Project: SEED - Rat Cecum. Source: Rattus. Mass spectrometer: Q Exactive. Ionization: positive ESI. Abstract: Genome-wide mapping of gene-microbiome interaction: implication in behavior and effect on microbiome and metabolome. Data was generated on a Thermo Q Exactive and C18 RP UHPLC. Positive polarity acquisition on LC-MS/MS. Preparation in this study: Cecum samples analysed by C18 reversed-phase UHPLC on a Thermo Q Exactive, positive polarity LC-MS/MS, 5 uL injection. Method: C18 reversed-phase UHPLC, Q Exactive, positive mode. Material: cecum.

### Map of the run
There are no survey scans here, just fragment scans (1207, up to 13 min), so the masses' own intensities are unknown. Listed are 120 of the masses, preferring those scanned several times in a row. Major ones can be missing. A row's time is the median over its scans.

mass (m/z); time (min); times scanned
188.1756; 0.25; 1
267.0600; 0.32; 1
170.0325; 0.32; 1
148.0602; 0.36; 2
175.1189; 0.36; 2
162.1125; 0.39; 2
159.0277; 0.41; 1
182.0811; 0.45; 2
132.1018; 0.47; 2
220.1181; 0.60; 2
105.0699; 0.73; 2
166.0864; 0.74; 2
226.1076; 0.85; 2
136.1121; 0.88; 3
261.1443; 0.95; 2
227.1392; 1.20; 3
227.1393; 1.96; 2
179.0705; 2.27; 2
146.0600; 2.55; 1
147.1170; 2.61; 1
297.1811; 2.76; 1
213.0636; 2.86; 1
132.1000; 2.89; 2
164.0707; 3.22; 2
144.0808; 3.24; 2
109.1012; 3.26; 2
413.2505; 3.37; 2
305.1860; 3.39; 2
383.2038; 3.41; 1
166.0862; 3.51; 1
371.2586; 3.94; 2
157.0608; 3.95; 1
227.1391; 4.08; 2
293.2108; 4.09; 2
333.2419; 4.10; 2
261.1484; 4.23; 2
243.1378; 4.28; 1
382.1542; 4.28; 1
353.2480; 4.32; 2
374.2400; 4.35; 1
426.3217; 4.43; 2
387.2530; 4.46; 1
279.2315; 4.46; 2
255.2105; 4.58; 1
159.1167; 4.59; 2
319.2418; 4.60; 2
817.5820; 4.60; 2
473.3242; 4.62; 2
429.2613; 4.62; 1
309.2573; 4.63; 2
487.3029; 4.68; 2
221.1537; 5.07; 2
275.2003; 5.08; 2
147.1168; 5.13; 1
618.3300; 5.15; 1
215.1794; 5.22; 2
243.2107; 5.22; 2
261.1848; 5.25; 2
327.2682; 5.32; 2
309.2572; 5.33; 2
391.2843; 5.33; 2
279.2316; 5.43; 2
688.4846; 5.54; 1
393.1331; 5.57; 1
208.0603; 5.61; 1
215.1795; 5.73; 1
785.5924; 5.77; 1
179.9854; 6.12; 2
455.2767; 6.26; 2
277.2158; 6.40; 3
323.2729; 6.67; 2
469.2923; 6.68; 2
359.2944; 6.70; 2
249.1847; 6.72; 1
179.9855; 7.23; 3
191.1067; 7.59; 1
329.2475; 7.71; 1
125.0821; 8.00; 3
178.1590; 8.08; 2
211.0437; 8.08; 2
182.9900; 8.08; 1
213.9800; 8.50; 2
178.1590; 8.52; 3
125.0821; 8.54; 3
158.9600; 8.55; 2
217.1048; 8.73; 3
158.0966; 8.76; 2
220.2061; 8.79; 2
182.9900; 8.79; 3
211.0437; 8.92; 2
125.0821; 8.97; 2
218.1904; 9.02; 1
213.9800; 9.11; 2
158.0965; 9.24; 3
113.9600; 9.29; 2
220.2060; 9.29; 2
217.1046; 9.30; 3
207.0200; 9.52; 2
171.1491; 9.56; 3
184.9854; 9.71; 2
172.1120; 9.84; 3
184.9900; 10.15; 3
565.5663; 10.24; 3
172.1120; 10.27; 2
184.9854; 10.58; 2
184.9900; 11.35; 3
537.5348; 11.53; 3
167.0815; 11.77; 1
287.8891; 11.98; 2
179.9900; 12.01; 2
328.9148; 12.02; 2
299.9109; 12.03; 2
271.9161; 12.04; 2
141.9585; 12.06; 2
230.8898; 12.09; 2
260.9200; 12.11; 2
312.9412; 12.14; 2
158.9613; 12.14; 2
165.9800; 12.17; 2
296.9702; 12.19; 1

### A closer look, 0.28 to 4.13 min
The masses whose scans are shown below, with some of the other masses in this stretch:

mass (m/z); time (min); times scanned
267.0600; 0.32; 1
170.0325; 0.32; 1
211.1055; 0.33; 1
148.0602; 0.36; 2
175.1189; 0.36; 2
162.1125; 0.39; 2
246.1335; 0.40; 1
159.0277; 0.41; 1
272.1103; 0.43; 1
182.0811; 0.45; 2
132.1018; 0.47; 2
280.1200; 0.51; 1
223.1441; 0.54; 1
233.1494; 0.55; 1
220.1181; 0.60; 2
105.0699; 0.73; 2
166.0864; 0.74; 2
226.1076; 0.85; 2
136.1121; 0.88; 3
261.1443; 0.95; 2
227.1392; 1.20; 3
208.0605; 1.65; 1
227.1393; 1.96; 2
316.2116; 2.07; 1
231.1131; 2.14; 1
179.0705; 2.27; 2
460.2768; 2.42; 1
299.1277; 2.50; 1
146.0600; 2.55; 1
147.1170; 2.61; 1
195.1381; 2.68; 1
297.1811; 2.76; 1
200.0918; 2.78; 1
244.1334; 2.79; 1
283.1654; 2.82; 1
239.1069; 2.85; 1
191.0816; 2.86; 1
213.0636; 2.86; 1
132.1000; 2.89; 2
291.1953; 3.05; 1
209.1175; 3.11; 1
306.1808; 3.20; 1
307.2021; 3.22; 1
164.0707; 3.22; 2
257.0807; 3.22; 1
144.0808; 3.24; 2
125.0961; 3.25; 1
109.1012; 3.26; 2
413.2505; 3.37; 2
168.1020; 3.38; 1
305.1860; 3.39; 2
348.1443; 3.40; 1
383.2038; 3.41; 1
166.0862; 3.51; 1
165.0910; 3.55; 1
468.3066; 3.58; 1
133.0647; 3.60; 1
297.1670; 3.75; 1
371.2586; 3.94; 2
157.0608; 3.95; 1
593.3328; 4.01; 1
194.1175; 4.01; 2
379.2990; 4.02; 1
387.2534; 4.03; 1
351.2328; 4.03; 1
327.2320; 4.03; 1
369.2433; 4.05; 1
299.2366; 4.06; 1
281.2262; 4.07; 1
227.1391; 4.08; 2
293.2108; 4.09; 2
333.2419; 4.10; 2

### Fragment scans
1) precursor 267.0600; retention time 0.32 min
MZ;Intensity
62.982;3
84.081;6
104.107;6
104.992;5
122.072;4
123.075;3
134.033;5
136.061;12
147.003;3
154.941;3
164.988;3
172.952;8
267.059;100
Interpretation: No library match. No confident formula. Low-mass fragments fit 136.061 C5H6N5+, 84.081 C5H10N+.

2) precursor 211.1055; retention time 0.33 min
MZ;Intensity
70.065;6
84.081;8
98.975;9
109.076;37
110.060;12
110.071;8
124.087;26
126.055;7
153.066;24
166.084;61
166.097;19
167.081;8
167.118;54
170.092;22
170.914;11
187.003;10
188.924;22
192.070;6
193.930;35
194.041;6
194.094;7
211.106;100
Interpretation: The ion is C8H16N2NaO3+. Another ion of the same compound would help confirm this.

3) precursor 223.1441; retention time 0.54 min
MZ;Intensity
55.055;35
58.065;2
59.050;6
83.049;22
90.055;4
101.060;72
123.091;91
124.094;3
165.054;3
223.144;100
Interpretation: Tentative composition C12H19N2O2+. (p = 0.84)

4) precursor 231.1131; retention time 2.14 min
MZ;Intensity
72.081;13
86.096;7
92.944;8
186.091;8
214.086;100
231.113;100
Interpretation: The ion is C13H15N2O2+. (p = 0.98)

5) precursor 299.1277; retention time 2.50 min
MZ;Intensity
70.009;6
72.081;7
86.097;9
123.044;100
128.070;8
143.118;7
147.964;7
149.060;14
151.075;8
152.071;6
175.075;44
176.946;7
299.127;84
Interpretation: The ion is C18H19O4+. (p = 1.00)

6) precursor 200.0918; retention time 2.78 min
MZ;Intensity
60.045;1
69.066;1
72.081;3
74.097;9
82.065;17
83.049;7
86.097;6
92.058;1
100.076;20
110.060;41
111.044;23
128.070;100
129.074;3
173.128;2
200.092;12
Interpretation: The ion is C9H14NO4+. (p = 0.97)

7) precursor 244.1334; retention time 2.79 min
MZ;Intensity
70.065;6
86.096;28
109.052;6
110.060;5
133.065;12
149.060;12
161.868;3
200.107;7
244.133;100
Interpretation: Tentative composition C15H18NO2+. (p = 0.84)

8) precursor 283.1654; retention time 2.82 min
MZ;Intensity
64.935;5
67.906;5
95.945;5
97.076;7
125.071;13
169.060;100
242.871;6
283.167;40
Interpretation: Tentative composition C14H23N2O4+. Another ion of the same compound would help confirm this. (p = 0.84)

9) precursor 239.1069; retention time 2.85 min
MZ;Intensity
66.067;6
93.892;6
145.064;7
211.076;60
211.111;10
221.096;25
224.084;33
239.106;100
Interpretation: The ion is C16H15O2+. (p = 1.00)

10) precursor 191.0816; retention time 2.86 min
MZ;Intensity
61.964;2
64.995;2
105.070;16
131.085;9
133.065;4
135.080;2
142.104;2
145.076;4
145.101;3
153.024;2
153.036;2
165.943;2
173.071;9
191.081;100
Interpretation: The ion is C10H11N2O2+. (p = 1.00)

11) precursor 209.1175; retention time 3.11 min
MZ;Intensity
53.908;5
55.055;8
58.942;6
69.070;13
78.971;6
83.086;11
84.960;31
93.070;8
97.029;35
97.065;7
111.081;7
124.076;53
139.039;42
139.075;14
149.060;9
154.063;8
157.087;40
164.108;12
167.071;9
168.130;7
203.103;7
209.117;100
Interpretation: The ion is C12H17O3+. (p = 1.00)

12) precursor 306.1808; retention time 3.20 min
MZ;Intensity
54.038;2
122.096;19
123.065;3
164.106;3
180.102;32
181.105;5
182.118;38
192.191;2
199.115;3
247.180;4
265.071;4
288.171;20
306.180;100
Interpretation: C16H24N3O3+; most likely C16H23N3O3 as [M+H]+. No structure assigned. (p = 0.77).
Structure candidates for C16H23N3O3 [M+H]+, most likely first: OC1C(NCc2ccccn2)C2COC(O2)C1N1CCCC1 (0.08); OC1C(NCc2ccncc2)C2COC(O2)C1N1CCCC1 (0.06); not listed (0.86)

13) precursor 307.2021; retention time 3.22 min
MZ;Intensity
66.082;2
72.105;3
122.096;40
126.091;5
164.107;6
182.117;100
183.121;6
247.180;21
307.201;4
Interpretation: Tentative composition C17H27N2O3+. (p = 0.51)

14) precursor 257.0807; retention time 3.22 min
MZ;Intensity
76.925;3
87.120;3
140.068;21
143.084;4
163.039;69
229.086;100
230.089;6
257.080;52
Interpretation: C15H13O4+; most likely C15H12O4 as [M+H]+. No structure assigned. (p = 0.72)

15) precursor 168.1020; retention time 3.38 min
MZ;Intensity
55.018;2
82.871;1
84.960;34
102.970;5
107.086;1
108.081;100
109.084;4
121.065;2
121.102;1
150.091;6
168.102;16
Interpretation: C9H14NO2+; most likely C9H13NO2 as [M+H]+. No structure assigned. (p = 0.99)

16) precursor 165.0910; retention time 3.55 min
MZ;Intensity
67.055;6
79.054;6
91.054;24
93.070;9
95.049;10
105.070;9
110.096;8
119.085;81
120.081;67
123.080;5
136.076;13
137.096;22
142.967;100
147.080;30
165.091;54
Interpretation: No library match. No confident formula. Losses from the precursor: H2O to 147.080, CO to 137.096, CH2O2 to 119.085. Low-mass fragments fit 137.096 C9H13O+, 136.076 C8H10NO+, 120.081 C8H10N+, 119.085 C9H11+, 91.054 C7H7+.

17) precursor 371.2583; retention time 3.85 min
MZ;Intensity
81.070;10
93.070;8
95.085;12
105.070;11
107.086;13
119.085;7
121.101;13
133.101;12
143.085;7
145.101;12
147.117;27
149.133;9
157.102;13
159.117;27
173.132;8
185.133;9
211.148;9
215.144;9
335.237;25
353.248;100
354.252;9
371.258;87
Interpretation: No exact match. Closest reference: Deoxycholic acid, CC(CCC(=O)O)C1CCC2C3CCC4CC(O)CCC4(C)C3CC(O)C12C ([M+H-H2O]+ 375.2894), shifted by -4.0313 (-H4). Ion formula C24H35O3+. The scaffold is a hypothesis.

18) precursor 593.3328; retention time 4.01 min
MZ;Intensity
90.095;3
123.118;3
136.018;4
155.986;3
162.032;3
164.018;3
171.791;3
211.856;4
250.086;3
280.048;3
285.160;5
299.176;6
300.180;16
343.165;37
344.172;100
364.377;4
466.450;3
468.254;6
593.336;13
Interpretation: C33H45N4O6+; most likely C33H44N4O6 as [M+H]+. No structure assigned. (p = 0.70). Class: Tetrapyrroles and derivatives.
Structure candidates for C33H44N4O6 [M+H]+, most likely first: CCC1=C(C)C(Cc2[nH]c(C=C3N=C(CC4NC(=O)C(C)C4CC)C(C)=C3CCC(=O)O)c(CCC(=O)O)c2C)NC1=O (in silico) (0.17); not listed (0.83)

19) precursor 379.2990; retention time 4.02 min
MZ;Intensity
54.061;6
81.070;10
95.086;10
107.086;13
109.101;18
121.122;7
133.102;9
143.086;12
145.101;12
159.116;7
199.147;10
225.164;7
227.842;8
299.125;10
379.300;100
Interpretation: Tentative composition C27H39O+. (p = 0.76).
Structure candidates, most likely first: C=C1C(=CC=C2CCCC3(C)C2CCC3C(C)CC#CC=O)CC(C)CC1C as [M+H]+ (0.13); 16-Dehydroepicalcitriol, C=C1C(=CC=C2CCCC3(C)C(C(C)CCCC(C)(C)O)=CCC23)CC(O)CC1O as [M+H-2H2O]+ (0.04); not listed (0.83)

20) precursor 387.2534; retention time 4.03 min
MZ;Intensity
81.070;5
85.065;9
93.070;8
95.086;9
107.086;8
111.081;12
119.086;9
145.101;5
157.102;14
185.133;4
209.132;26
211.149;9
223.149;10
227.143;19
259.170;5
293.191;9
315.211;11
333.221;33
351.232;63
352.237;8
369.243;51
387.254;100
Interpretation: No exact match. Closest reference: 3alpha,6beta,7beta,12alpha-Tetrahydroxy-5beta-cholan-24-oic Acid, CC(CCC(=O)O)C1CCC2C3C(O)C(O)C4CC(O)CCC4(C)C3CC(O)C12C ([M+H-2H2O]+ 389.2686), shifted by -2.0157 (-H2). That gives C24H35O4+. The link is tentative.

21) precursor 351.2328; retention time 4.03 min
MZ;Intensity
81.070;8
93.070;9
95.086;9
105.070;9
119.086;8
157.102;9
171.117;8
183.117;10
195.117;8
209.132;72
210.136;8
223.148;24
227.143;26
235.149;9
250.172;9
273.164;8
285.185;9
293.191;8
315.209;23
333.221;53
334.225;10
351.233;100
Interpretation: Tentative composition C24H31O2+. (p = 0.73)

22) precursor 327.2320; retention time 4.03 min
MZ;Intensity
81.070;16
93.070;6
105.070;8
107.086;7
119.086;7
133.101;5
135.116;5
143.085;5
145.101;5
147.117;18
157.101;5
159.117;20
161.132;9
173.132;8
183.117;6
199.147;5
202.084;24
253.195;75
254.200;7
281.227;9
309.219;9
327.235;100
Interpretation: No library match. No confident formula. Losses from the precursor: CH2O2 to 281.227. Low-mass fragments fit 161.132 C12H17+, 159.117 C12H15+, 147.117 C11H15+, 105.070 C8H9+, 81.070 C6H9+.

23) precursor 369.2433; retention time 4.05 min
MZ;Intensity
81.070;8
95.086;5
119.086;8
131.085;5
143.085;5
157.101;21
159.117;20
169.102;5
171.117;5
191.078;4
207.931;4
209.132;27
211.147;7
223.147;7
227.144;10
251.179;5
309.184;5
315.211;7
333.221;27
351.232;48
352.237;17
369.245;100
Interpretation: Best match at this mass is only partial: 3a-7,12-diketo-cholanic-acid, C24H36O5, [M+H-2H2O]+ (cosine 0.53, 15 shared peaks). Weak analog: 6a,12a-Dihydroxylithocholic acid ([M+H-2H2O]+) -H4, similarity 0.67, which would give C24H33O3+. Formula candidates: C24H33O3+, score 0.84. Losses from the precursor: H2O to 351.232, 3 H2O to 315.211. Low-mass fragments fit 169.102 C13H13+, 159.117 C12H15+, 157.101 C12H13+, 119.086 C9H11+, 81.070 C6H9+.

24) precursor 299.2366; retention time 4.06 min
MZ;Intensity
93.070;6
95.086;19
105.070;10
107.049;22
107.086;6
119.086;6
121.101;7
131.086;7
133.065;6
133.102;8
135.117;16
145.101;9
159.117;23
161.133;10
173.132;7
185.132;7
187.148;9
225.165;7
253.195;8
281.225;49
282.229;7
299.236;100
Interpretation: The ion is C21H31O+. (p = 1.00).
Structure candidates, most likely first: 5beta-pregnan-3,20-dione, CC(=O)C1CCC2C3CCC4CC(=O)CCC4(C)C3CCC12C as [M+H-H2O]+ (0.14); C=CC1CCC2(C)C(=CCC3C4CCC(=O)C4(C)CCC32)C1 as [M+H]+ (0.06); C=C1CC2C3CC=C4CC(C)CCC4(C)C3CCC2(C)C1=O as [M+H]+ (0.04); CC12CCC3C(CCC4CCCCC43C)C1C=CC2=CC=O as [M+H]+ (0.04); CC1=CC2=CCC3C(CCC4(C)C(C=O)CCC34)C2(C)CC1 as [M+H]+ (0.04); not listed (0.68)

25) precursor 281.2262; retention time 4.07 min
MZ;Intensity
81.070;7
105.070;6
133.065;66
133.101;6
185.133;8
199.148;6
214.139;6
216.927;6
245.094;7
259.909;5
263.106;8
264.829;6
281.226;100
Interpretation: The ion is C21H29+. A better scan would help confirm this.

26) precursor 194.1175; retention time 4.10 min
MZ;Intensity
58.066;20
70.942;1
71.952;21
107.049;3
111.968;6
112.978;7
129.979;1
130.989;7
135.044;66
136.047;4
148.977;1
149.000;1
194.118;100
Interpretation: C11H16NO2+; most likely C11H16NO2 as [M]+. No structure assigned. (p = 0.81).
Structure candidates for C11H16NO2 [M]+, most likely first: (4-carboxyphenyl)methyl-trimethylazanium, C[N+](C)(C)Cc1ccc(C(=O)O)cc1 (0.48); (3-carboxyphenyl)methyl-trimethylazanium, C[N+](C)(C)Cc1cccc(C(=O)O)c1 (0.03); not listed (0.49)

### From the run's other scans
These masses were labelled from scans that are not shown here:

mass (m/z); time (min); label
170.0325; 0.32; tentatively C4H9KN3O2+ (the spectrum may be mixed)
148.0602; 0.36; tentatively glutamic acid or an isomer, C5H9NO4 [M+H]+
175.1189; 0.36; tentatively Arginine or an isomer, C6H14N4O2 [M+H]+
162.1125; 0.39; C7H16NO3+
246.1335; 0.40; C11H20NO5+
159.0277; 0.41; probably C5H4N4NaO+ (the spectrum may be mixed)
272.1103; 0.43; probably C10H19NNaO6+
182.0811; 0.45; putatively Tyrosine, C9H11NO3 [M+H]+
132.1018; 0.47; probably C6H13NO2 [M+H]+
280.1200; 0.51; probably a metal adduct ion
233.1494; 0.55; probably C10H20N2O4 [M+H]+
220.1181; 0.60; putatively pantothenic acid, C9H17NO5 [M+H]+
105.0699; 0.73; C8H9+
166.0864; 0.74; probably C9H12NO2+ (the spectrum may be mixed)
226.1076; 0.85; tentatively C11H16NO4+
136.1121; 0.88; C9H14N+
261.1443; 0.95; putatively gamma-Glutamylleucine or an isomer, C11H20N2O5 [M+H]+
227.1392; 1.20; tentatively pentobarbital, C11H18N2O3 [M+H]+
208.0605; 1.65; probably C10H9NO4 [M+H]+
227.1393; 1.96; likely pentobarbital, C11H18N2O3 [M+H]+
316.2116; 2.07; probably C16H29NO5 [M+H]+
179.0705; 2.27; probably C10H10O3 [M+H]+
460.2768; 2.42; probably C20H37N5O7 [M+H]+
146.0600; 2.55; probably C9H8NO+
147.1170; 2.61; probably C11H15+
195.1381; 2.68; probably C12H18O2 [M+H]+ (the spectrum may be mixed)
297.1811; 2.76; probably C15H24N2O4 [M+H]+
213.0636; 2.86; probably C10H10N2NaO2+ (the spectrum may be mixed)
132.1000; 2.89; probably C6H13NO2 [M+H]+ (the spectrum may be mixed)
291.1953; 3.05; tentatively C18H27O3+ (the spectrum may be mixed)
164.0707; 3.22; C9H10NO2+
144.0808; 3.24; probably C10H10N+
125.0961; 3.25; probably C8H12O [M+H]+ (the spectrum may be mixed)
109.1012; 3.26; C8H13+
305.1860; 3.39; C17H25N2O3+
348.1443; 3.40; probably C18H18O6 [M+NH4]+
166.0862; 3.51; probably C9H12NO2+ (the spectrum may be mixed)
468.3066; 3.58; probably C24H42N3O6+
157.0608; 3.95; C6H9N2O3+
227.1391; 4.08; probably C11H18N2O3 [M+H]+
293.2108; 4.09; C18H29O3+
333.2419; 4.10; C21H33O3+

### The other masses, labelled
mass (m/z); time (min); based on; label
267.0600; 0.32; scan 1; unassigned
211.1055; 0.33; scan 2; probably C8H16N2NaO3+
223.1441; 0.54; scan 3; tentatively C12H19N2O2+
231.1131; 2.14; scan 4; C13H15N2O2+
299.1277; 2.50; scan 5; C18H19O4+
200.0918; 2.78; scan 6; C9H14NO4+
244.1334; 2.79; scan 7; tentatively C15H18NO2+
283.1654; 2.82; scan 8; tentatively C14H23N2O4+
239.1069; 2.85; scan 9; C16H15O2+
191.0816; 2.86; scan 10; C10H11N2O2+
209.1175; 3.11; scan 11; C12H17O3+
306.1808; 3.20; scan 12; probably C16H23N3O3 [M+H]+
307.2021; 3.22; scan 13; tentatively C17H27N2O3+
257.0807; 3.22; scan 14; probably C15H12O4 [M+H]+
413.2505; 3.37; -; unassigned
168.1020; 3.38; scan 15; probably C9H13NO2 [M+H]+
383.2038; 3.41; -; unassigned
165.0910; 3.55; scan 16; unassigned
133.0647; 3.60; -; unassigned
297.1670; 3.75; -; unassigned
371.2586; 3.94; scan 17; C24H35O3+
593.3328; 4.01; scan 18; probably C33H44N4O6 [M+H]+
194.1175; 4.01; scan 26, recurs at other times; probably C11H16NO2 [M]+ (perhaps background, or a peak's tail)
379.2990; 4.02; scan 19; tentatively C27H39O+
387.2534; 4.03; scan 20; C24H35O4+
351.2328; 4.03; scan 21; tentatively C24H31O2+
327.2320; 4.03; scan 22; unassigned
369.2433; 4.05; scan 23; unassigned
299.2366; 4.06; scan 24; C21H31O+
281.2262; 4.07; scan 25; probably C21H29+